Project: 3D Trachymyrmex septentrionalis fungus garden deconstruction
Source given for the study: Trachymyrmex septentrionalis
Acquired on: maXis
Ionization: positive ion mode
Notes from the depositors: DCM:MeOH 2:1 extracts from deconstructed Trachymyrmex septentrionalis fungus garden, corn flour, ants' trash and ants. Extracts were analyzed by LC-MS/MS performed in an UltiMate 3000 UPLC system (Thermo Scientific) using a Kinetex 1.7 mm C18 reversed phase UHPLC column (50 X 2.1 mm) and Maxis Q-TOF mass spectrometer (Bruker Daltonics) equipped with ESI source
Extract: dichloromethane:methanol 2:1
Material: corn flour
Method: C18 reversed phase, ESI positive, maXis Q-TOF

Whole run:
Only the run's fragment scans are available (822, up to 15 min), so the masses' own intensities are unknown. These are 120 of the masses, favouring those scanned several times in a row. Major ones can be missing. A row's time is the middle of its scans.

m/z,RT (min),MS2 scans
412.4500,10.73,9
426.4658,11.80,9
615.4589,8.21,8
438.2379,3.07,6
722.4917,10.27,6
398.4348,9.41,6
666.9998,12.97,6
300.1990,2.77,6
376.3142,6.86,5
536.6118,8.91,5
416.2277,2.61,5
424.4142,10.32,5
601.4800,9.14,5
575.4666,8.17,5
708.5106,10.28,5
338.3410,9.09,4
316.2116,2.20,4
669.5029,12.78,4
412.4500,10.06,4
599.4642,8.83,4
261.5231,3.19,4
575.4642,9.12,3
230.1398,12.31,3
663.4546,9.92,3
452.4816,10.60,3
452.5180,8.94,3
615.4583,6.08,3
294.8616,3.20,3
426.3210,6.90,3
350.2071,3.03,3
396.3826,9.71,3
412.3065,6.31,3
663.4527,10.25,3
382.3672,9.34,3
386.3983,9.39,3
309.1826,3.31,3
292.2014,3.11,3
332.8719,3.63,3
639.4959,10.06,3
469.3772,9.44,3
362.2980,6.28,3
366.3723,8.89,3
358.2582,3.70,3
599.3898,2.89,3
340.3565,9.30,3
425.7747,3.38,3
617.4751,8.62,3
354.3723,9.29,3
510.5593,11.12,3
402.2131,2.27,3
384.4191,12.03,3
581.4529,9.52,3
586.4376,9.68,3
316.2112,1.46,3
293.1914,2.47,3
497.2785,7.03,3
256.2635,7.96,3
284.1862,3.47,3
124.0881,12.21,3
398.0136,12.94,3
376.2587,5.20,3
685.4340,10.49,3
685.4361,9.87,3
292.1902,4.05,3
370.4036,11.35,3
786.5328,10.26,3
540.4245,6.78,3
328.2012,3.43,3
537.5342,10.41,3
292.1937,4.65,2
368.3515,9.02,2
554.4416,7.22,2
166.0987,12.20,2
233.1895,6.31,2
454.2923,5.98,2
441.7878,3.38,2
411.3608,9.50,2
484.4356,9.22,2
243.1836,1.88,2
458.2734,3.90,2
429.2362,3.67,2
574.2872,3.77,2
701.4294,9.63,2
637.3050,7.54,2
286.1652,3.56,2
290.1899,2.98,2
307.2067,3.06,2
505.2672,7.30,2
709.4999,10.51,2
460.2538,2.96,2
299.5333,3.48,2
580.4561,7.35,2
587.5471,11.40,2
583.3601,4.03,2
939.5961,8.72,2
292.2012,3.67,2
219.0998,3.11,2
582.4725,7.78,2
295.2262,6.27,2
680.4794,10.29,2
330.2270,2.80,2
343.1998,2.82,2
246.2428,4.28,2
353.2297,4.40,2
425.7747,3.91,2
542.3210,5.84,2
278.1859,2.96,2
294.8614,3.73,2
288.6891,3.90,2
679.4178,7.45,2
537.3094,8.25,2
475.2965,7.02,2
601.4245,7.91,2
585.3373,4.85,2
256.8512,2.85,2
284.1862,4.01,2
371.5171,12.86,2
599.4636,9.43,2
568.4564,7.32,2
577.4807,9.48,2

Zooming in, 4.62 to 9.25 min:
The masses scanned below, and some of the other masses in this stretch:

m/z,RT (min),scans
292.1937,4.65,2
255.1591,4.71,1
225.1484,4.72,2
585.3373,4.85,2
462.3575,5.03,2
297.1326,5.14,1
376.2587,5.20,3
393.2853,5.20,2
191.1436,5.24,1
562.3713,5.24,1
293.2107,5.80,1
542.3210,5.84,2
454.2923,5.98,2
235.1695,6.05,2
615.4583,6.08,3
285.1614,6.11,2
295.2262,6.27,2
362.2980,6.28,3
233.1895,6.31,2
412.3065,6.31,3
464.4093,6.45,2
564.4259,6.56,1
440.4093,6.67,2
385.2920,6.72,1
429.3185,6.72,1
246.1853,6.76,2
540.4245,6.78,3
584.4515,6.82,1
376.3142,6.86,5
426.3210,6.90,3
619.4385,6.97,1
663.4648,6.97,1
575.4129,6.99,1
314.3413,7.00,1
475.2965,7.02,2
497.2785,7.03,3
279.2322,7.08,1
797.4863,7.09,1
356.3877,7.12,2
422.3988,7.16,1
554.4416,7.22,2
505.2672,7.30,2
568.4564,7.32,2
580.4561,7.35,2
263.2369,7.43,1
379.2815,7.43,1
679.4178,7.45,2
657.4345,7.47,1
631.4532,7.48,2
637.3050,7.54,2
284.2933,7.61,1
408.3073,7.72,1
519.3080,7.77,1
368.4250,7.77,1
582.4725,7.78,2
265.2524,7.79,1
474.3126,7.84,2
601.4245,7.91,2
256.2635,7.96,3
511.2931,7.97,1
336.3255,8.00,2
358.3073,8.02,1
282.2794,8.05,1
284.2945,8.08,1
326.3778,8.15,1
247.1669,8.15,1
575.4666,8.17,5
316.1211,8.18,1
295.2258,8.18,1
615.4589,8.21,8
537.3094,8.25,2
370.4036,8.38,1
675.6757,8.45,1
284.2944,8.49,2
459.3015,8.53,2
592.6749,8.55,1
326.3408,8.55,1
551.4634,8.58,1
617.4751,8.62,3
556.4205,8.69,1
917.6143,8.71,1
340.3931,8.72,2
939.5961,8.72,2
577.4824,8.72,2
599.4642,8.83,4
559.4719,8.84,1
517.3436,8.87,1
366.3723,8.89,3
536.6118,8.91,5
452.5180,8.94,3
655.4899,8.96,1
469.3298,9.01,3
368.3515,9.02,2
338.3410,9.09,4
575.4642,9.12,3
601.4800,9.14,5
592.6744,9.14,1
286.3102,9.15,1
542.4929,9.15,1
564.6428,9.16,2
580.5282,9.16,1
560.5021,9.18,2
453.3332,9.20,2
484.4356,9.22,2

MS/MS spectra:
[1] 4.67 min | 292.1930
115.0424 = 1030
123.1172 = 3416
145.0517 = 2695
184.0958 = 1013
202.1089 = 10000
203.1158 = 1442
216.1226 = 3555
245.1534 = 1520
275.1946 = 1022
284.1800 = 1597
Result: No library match. Formula: undetermined. Small ions: 123.1172 C9H15+.

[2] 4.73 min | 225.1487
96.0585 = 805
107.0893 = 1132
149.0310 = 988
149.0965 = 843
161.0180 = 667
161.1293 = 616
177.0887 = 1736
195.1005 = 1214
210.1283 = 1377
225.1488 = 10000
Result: Best ion formula, uncertain: C13H21O3+.

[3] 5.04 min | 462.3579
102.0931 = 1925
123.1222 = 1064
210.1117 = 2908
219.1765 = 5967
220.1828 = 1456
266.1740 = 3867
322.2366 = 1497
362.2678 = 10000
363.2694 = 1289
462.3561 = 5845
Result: Best ion formula, uncertain: C28H48NO4+. A better scan would help confirm this.
Peak formulas, by exact mass:
- 219.1765 = C15H23O+
- 362.2678 = C22H36NO3+
- 462.3561 = C28H48NO4+ (precursor)

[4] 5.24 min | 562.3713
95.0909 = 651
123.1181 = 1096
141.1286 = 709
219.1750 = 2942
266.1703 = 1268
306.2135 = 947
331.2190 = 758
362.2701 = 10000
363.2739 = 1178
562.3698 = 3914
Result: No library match. Formula: undetermined. Small ions: 141.1286 C9H17O+, 123.1181 C9H15+.

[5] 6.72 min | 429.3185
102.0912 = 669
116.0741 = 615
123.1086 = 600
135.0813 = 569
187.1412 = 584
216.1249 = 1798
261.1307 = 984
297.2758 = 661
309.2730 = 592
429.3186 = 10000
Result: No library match. Formula: undetermined. Precursor loses C5H8O4 to 297.2758. Small ions: 135.0813 C9H11O+.

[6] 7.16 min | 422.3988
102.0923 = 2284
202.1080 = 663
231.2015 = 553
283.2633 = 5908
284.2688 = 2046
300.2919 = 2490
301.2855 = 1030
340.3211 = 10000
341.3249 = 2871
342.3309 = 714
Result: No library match. Candidate ion formulas, none certain: C27H52NO2+ 0.70. The first would be C27H51NO2 as [M+H]+. Assuming C27H52NO2+: fragment formulas: 340.3211 C21H42NO2+, 300.2919 C18H38NO2+, 283.2633 C18H35O2+, 102.0923 C5H12NO+.

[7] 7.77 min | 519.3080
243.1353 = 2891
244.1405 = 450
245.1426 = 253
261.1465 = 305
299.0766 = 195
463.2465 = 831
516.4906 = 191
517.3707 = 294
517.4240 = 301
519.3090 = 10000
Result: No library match. Formula: undetermined. Precursor loses C4H8 to 463.2465.

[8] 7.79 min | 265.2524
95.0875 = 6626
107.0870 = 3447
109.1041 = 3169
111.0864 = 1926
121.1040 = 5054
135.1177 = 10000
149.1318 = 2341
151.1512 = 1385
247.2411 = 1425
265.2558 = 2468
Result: Best ion formula, uncertain: C18H33O+. This ion alone may not settle the call. Much of the strong signal is not assigned to this ion.

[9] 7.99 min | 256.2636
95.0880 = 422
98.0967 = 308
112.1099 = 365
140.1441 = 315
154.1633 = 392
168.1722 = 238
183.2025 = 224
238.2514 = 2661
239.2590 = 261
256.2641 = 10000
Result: Likely formula C16H33NO ([M+H]+, ion C16H34NO+).

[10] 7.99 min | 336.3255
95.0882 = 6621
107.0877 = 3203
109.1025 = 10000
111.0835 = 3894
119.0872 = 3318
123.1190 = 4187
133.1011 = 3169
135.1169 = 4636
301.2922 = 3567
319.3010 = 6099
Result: Best ion formula, uncertain: C22H42NO+. A better scan would help confirm this.

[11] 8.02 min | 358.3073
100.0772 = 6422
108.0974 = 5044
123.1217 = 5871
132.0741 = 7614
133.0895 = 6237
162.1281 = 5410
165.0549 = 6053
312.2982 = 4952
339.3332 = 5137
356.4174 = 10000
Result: Best ion formula, uncertain: C22H41NNaO+. This ion alone may not settle the call.

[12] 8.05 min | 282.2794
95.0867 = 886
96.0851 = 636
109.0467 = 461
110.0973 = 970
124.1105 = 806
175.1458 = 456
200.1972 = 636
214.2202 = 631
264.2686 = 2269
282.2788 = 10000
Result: Ion formula C18H36NO+; adduct and structure open.

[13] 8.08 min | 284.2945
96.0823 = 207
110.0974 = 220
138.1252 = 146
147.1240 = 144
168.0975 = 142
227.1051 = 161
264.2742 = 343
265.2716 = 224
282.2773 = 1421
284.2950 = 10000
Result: Ion formula C18H38NO+; adduct and structure open. A better scan would help confirm this.

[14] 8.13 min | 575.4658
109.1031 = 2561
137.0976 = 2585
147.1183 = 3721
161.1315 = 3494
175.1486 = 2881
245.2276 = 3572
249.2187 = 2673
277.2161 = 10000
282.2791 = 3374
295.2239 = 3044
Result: Best ion formula, uncertain: C36H63O5+. A better scan would help confirm this.

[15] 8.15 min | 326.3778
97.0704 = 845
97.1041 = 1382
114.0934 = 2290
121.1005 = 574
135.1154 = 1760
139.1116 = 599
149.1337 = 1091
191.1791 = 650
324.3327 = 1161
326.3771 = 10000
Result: Best ion formula, uncertain: C22H48N+. A better scan would help confirm this.

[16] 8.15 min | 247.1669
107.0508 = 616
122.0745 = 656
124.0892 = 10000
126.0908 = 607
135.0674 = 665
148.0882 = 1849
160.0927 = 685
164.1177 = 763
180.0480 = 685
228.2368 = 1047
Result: Best ion formula, uncertain: C12H19N6+. A better scan would help confirm this. Much of the strong signal is not assigned to this ion.

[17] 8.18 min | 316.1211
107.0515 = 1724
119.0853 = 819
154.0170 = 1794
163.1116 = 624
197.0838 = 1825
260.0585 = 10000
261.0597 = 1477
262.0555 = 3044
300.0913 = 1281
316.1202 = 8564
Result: Likely Bumetrizole, Cc1cc(-n2nc3ccc(Cl)cc3n2)c(O)c(C(C)(C)C)c1 (C17H18ClN3O, [M+H]+). Likely class: Azoles.
Peak formulas, by exact mass:
- 119.0853 = C9H11+
- 154.0170 = C6H5ClN3+ (*n1nc2ccc(Cl)cc2n1)
- 163.1116 = C11H15O+ (*c1cc(C)cc(C(C)(C)C)c1O)
- 197.0838 = C10H14ClN2+
- 260.0585 = C13H11ClN3O+ (*c1cc(C)cc(-n2nc3ccc(Cl)cc3n2)c1O)
- 300.0913 = C16H15ClN3O+
- 316.1202 = C17H19ClN3O+ (precursor)
Structure candidates for C17H18ClN3O [M+H]+, most likely first:
- Bumetrizole, Cc1cc(-n2nc3ccc(Cl)cc3n2)c(O)c(C(C)(C)C)c1: 88%
- not listed: 12%

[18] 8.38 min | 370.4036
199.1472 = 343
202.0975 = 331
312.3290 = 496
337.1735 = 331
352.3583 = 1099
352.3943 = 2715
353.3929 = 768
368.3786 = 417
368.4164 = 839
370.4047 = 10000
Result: Best ion formula, uncertain: C24H52NO+.

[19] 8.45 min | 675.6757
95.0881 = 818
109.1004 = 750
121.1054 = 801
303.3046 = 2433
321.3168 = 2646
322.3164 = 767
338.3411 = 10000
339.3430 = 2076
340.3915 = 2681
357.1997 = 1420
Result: Best ion formula, uncertain: C44H87N2O2+.
Peak formulas, by exact mass:
- 303.3046 = C22H39+
- 321.3168 = C22H41O+
- 338.3411 = C22H44NO+

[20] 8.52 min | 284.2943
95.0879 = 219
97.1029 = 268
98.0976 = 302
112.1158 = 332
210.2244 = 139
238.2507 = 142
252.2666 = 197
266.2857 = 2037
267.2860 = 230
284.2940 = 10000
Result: Likely formula C18H37NO ([M+H]+, ion C18H38NO+). A better scan would help confirm this.
Peak formulas, by exact mass:
- 98.0976 = C6H12N+
- 266.2857 = C18H36N+
- 284.2940 = C18H38NO+ (precursor)

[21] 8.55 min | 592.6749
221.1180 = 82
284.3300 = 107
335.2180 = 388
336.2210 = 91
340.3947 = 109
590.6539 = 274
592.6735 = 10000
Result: Best ion formula, uncertain: C41H86N+.

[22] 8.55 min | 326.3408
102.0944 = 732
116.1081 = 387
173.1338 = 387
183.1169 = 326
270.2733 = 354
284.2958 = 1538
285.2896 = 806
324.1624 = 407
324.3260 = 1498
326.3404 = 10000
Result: Best ion formula, uncertain: C21H44NO+.

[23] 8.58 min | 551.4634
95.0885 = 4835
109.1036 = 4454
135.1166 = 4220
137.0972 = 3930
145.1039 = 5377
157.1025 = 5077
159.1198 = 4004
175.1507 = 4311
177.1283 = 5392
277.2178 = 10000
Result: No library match. Formula: undetermined. Small ions: 157.1025 C12H13+, 137.0972 C9H13O+.

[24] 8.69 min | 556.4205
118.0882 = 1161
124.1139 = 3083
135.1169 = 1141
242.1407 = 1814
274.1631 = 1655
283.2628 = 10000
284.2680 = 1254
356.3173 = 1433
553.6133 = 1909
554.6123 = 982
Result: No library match. Formula: undetermined. Small ions: 135.1169 C10H15+.

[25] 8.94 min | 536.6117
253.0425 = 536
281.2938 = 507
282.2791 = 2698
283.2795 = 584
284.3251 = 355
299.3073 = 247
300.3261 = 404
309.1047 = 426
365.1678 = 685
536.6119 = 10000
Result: Best ion formula, uncertain: C37H78N+. A better scan would help confirm this.

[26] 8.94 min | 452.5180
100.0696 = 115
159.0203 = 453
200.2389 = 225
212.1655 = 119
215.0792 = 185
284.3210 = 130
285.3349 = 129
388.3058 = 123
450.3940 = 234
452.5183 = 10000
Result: Best ion formula, uncertain: C31H66N+. A better scan would help confirm this.

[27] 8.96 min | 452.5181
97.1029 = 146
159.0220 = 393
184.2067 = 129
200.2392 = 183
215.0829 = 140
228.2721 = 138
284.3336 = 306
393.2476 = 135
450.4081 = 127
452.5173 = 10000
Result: Best ion formula, uncertain: C31H66N+.

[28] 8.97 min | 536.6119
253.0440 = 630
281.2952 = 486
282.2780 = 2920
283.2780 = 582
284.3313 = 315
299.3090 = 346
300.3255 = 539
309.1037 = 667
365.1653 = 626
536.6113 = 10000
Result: Best ion formula, uncertain: C37H78N+.

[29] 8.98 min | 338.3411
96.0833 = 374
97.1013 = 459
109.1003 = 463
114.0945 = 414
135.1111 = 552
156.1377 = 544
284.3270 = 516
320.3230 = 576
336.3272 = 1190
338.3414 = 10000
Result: Best ion formula, uncertain: C22H44NO+.

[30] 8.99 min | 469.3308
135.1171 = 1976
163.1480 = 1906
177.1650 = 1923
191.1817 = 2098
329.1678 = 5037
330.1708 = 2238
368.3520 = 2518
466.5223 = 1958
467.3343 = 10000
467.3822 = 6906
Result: Best ion formula, uncertain: C30H45O4+. A better scan would help confirm this.

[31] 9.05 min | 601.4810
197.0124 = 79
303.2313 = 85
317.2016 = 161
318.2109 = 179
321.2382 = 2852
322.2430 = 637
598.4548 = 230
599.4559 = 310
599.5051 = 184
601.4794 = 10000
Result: Best ion formula, uncertain: C36H66NaO5+. A better scan would help confirm this.

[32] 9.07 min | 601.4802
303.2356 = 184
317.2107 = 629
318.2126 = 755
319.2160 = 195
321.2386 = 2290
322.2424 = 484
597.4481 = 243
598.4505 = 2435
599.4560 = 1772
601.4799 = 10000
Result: Best ion formula, uncertain: C36H66NaO5+. A better scan would help confirm this.

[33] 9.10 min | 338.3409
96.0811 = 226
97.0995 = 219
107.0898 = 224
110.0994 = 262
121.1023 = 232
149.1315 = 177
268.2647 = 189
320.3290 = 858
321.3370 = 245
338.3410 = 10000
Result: Ion formula C22H44NO+; adduct and structure open.

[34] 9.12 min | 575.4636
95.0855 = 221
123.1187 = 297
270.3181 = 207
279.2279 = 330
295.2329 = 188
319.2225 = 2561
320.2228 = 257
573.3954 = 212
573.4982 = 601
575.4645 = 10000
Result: Best ion formula, uncertain: C36H63O5+. A better scan would help confirm this.

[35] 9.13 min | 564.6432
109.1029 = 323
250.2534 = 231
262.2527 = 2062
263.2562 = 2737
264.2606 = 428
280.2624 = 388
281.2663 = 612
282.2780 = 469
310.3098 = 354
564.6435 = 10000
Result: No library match. Formula: undetermined.

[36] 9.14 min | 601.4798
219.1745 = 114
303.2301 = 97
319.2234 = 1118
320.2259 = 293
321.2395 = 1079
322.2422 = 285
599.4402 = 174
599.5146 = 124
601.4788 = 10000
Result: Likely formula C36H66O5 ([M+Na]+, ion C36H66NaO5+). Likely class: Fatty Acyls.
Peak formulas, by exact mass:
- 219.1745 = C15H23O+
- 303.2301 = C18H32NaO2+
- 319.2234 = C18H32NaO3+
- 321.2395 = C18H34NaO3+
- 601.4788 = C36H66NaO5+ (precursor)
Structure candidates for C36H66O5 [M+Na]+, most likely first:
- CCCCCCC(O)CC=CCCCCCCCC(=O)OC(=O)CCCCCCCC=CCC(O)CCCCCC: 23%
- CCCCCCC(O)CC=CCCCCCCCC(=O)OC(CC=CCCCCCCCC(=O)O)CCCCCC: 10%
- CCCCCCC(CC=CCCCCCCCC(=O)O)OC(CC=CCCCCCCCC(=O)O)CCCCCC: 6%
- CCCCCC=CCC(CCCCCCCCC(=O)O)OC(CC=CCCCCC)CCCCCCCCC(=O)O: 5%
- 10-[(Z)-10-hydroxyoctadec-12-enoyl]oxyoctadec-12-enoic acid, CCCCCC=CCC(O)CCCCCCCCC(=O)OC(CC=CCCCCC)CCCCCCCCC(=O)O: 5%
- not listed: 51%

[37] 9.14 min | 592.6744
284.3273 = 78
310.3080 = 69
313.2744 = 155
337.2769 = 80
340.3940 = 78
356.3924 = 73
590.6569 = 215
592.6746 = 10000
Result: Ion formula C41H86N+; adduct and structure open. A better scan would help confirm this.

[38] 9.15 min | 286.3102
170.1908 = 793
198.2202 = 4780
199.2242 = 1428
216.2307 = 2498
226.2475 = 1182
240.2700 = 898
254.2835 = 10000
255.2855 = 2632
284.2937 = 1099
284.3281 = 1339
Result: Ion formula C18H40NO+; adduct and structure open. A better scan would help confirm this.

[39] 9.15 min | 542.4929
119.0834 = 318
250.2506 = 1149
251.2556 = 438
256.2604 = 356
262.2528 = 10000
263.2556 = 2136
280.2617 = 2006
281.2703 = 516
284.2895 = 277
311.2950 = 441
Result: A weak lead: Cer 36:4;O2, C36H65NO3, [M+H-H2O]+. This ion alone may not settle the call.
Peak formulas, by exact mass:
- 262.2528 = C18H32N+
- 311.2950 = C20H39O2+

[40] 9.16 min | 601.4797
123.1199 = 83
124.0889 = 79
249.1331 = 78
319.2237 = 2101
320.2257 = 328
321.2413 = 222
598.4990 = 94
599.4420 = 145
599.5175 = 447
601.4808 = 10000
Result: Best ion formula, uncertain: C38H65O5+. A better scan would help confirm this.

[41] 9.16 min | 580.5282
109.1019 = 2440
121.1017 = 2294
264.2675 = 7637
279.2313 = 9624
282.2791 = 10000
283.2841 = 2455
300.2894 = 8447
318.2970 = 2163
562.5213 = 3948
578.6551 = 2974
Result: Likely formula C36H69NO4 ([M+H]+, ion C36H70NO4+).
Peak formulas, by exact mass:
- 109.1019 = C8H13+
- 121.1017 = C9H13+
- 279.2313 = C18H31O2+
- 282.2791 = C18H36NO+
- 300.2894 = C18H38NO2+
- 562.5213 = C36H68NO3+

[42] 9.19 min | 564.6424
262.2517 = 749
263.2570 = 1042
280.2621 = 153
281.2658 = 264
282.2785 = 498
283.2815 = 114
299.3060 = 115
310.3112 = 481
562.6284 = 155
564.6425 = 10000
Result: Best ion formula, uncertain: C39H82N+. A better scan would help confirm this.

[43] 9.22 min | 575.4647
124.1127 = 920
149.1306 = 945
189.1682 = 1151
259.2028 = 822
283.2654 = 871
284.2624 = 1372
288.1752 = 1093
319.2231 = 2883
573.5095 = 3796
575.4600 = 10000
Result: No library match. Formula: undetermined. Small ions: 124.1127 C8H14N+.

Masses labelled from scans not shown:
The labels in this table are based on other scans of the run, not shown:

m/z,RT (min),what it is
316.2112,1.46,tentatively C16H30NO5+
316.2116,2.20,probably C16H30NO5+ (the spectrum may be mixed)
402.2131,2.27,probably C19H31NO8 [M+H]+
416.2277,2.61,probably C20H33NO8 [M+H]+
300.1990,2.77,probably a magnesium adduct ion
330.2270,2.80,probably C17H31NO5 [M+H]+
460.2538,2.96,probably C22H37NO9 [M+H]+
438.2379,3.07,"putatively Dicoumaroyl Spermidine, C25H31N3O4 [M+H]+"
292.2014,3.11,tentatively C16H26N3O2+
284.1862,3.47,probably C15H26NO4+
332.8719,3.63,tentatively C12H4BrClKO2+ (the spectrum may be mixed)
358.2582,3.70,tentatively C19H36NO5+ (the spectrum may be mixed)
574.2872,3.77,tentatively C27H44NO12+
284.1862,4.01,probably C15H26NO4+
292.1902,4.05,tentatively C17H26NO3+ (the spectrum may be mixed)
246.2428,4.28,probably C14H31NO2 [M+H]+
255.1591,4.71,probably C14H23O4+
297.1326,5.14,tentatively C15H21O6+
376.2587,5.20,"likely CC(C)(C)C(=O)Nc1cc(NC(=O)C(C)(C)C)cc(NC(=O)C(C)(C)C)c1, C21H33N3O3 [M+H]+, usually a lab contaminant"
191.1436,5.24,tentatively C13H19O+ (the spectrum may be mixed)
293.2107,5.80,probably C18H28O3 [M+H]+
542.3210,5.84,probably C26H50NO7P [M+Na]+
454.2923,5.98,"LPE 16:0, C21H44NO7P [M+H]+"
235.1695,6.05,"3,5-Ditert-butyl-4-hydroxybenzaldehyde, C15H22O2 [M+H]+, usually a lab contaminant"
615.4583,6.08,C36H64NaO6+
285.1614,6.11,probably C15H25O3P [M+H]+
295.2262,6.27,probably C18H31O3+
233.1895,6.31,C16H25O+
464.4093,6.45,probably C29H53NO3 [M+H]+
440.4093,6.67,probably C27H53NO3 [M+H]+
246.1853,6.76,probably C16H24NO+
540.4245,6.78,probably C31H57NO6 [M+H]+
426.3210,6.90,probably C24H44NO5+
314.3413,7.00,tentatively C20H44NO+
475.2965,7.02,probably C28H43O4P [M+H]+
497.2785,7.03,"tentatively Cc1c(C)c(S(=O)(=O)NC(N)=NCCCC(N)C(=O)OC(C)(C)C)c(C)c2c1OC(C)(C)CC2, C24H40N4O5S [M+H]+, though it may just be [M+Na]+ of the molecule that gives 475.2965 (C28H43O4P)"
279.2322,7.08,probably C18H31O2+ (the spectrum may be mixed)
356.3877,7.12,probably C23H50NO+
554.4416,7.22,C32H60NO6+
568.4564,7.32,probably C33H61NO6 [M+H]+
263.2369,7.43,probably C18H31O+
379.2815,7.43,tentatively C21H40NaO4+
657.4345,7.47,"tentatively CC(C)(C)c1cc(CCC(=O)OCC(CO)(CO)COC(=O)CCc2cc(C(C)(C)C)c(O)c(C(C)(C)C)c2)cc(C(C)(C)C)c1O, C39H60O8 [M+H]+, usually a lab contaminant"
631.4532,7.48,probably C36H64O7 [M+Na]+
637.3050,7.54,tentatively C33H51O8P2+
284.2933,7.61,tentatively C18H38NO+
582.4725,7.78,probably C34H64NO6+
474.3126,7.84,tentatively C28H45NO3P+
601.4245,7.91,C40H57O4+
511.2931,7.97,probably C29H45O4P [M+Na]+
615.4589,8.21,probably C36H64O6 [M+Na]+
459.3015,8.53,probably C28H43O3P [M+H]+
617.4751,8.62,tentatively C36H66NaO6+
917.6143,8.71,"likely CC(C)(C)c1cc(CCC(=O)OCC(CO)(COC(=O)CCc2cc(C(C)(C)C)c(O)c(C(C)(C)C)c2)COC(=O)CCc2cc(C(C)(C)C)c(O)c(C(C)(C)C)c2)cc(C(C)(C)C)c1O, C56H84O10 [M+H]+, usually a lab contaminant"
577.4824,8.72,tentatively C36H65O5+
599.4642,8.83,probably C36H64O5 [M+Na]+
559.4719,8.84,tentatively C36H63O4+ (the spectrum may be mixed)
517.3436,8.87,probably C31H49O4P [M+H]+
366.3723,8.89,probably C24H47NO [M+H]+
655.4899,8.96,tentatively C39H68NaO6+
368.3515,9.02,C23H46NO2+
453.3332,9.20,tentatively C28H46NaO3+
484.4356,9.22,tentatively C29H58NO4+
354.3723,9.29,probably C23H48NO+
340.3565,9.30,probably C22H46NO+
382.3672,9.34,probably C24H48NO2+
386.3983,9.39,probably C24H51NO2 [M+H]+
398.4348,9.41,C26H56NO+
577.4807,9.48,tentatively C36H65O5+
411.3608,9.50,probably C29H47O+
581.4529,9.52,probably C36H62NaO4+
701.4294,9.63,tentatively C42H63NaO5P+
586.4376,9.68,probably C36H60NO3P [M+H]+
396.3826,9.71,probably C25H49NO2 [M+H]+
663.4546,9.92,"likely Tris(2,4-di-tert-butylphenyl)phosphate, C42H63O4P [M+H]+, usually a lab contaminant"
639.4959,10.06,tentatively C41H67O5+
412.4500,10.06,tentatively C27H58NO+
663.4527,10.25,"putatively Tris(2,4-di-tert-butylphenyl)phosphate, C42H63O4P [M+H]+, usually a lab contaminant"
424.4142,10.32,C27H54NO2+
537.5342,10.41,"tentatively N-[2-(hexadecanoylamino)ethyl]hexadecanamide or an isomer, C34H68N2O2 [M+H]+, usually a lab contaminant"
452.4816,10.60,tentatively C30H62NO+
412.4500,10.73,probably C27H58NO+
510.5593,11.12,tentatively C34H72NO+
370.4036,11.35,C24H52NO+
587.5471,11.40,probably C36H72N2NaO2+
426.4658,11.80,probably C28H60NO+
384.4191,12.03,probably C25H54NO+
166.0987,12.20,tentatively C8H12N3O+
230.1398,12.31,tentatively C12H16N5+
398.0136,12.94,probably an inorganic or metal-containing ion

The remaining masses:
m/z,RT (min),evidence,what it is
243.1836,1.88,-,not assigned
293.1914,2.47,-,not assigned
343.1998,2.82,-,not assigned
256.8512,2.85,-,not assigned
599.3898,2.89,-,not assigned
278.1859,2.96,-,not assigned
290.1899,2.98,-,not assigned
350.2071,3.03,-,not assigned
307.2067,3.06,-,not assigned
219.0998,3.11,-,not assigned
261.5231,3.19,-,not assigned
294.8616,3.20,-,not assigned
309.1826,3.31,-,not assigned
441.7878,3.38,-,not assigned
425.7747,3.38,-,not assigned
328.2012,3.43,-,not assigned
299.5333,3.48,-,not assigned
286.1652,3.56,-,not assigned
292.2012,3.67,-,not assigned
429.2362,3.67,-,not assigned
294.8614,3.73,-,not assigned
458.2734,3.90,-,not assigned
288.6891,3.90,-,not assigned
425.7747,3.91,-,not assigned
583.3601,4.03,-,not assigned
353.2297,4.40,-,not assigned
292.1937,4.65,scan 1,not assigned
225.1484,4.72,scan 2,tentatively C13H21O3+
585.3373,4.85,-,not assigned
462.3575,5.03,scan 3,tentatively C28H48NO4+
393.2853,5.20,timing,"probably [M+NH4]+ of the molecule that gives 376.2587 (C21H33N3O3), usually a lab contaminant"
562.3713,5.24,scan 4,not assigned
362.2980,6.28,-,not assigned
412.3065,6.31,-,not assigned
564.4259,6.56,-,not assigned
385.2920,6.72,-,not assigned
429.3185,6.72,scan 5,not assigned
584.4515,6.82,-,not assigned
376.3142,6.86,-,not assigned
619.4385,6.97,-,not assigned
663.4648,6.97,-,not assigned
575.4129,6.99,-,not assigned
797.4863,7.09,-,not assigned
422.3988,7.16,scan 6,not assigned
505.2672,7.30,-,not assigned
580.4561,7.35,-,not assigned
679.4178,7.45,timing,"probably [M+Na]+ of the molecule that gives 657.4345 (C39H60O8), usually a lab contaminant"
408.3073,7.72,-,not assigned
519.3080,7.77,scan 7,not assigned
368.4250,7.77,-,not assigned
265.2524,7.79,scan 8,tentatively C18H33O+ (the spectrum may be mixed)
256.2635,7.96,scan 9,probably C16H33NO [M+H]+
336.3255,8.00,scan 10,tentatively C22H42NO+
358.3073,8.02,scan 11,tentatively C22H41NNaO+
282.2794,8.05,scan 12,probably C18H36NO+
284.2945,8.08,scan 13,probably C18H38NO+
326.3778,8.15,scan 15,tentatively C22H48N+
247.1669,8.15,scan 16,tentatively C12H19N6+ (the spectrum may be mixed)
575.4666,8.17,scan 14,tentatively C36H63O5+
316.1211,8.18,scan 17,"likely Bumetrizole, C17H18ClN3O [M+H]+, usually a lab contaminant"
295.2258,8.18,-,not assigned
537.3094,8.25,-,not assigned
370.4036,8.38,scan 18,tentatively C24H52NO+
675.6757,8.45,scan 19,tentatively C44H87N2O2+
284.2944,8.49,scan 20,probably C18H37NO [M+H]+
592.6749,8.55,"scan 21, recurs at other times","tentatively C41H86N+ (perhaps background, or a peak's tail)"
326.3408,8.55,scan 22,tentatively C21H44NO+
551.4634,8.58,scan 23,not assigned
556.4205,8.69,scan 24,not assigned
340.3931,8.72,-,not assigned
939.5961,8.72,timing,"probably [M+Na]+ of the molecule that gives 917.6143 (C56H84O10), usually a lab contaminant"
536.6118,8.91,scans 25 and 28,tentatively C37H78N+
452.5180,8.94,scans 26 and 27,tentatively C31H66N+
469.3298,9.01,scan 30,tentatively C30H45O4+
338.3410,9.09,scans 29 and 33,tentatively C22H44NO+
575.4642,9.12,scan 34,tentatively C36H63O5+
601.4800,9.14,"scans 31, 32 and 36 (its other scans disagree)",probably C36H66O5 [M+Na]+
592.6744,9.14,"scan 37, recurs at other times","probably C41H86N+ (perhaps background, or a peak's tail)"
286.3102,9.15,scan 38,probably C18H40NO+
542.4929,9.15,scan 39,"tentatively Cer 36:4;O2, C36H65NO3 [M+H-H2O]+"
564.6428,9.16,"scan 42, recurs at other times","tentatively C39H82N+ (perhaps background, or a peak's tail)"
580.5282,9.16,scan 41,probably C36H69NO4 [M+H]+
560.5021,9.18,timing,probably [M+H]+ of the molecule that gives 542.4929 (tentatively Cer 36:4;O2)
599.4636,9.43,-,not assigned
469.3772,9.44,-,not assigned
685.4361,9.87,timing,"probably [M+Na]+ of the molecule that gives 663.4546 (likely Tris(2,4-di-tert-butylphenyl)phosphate), usually a lab contaminant"
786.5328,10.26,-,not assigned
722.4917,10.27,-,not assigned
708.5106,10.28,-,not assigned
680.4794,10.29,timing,"probably [M+NH4]+ of the molecule that gives 663.4527 (putatively Tris(2,4-di-tert-butylphenyl)phosphate), usually a lab contaminant"
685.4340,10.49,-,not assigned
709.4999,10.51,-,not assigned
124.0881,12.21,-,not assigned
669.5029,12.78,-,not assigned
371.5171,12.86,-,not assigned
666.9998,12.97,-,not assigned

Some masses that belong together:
- At 5.20 min, 2 masses probably come from one molecule, likely CC(C)(C)C(=O)Nc1cc(NC(=O)C(C)(C)C)cc(NC(=O)C(C)(C)C)c1 (C21H33N3O3), usually a lab contaminant: 376.2587 [M+H]+ and 393.2853 [M+NH4]+.
- At 7.47 min, 2 masses probably come from one molecule, tentatively CC(C)(C)c1cc(CCC(=O)OCC(CO)(CO)COC(=O)CCc2cc(C(C)(C)C)c(O)c(C(C)(C)C)c2)cc(C(C)(C)C)c1O (C39H60O8), usually a lab contaminant: 657.4345 [M+H]+ and 679.4178 [M+Na]+.
- At 8.71 min, 2 masses probably come from one molecule, likely CC(C)(C)c1cc(CCC(=O)OCC(CO)(COC(=O)CCc2cc(C(C)(C)C)c(O)c(C(C)(C)C)c2)COC(=O)CCc2cc(C(C)(C)C)c(O)c(C(C)(C)C)c2)cc(C(C)(C)C)c1O (C56H84O10), usually a lab contaminant: 917.6143 [M+H]+ and 939.5961 [M+Na]+.
- At 9.15 min, 2 masses probably come from one molecule, tentatively Cer 36:4;O2 (C36H65NO3): 542.4929 [M+H-H2O]+ and 560.5021 [M+H]+.
- At 9.92 min, 2 masses probably come from one molecule, likely Tris(2,4-di-tert-butylphenyl)phosphate (C42H63O4P), usually a lab contaminant: 663.4546 [M+H]+ and 685.4361 [M+Na]+.
- At 10.25 min, 2 masses probably come from one molecule, putatively Tris(2,4-di-tert-butylphenyl)phosphate (C42H63O4P), usually a lab contaminant: 663.4527 [M+H]+ and 680.4794 [M+NH4]+.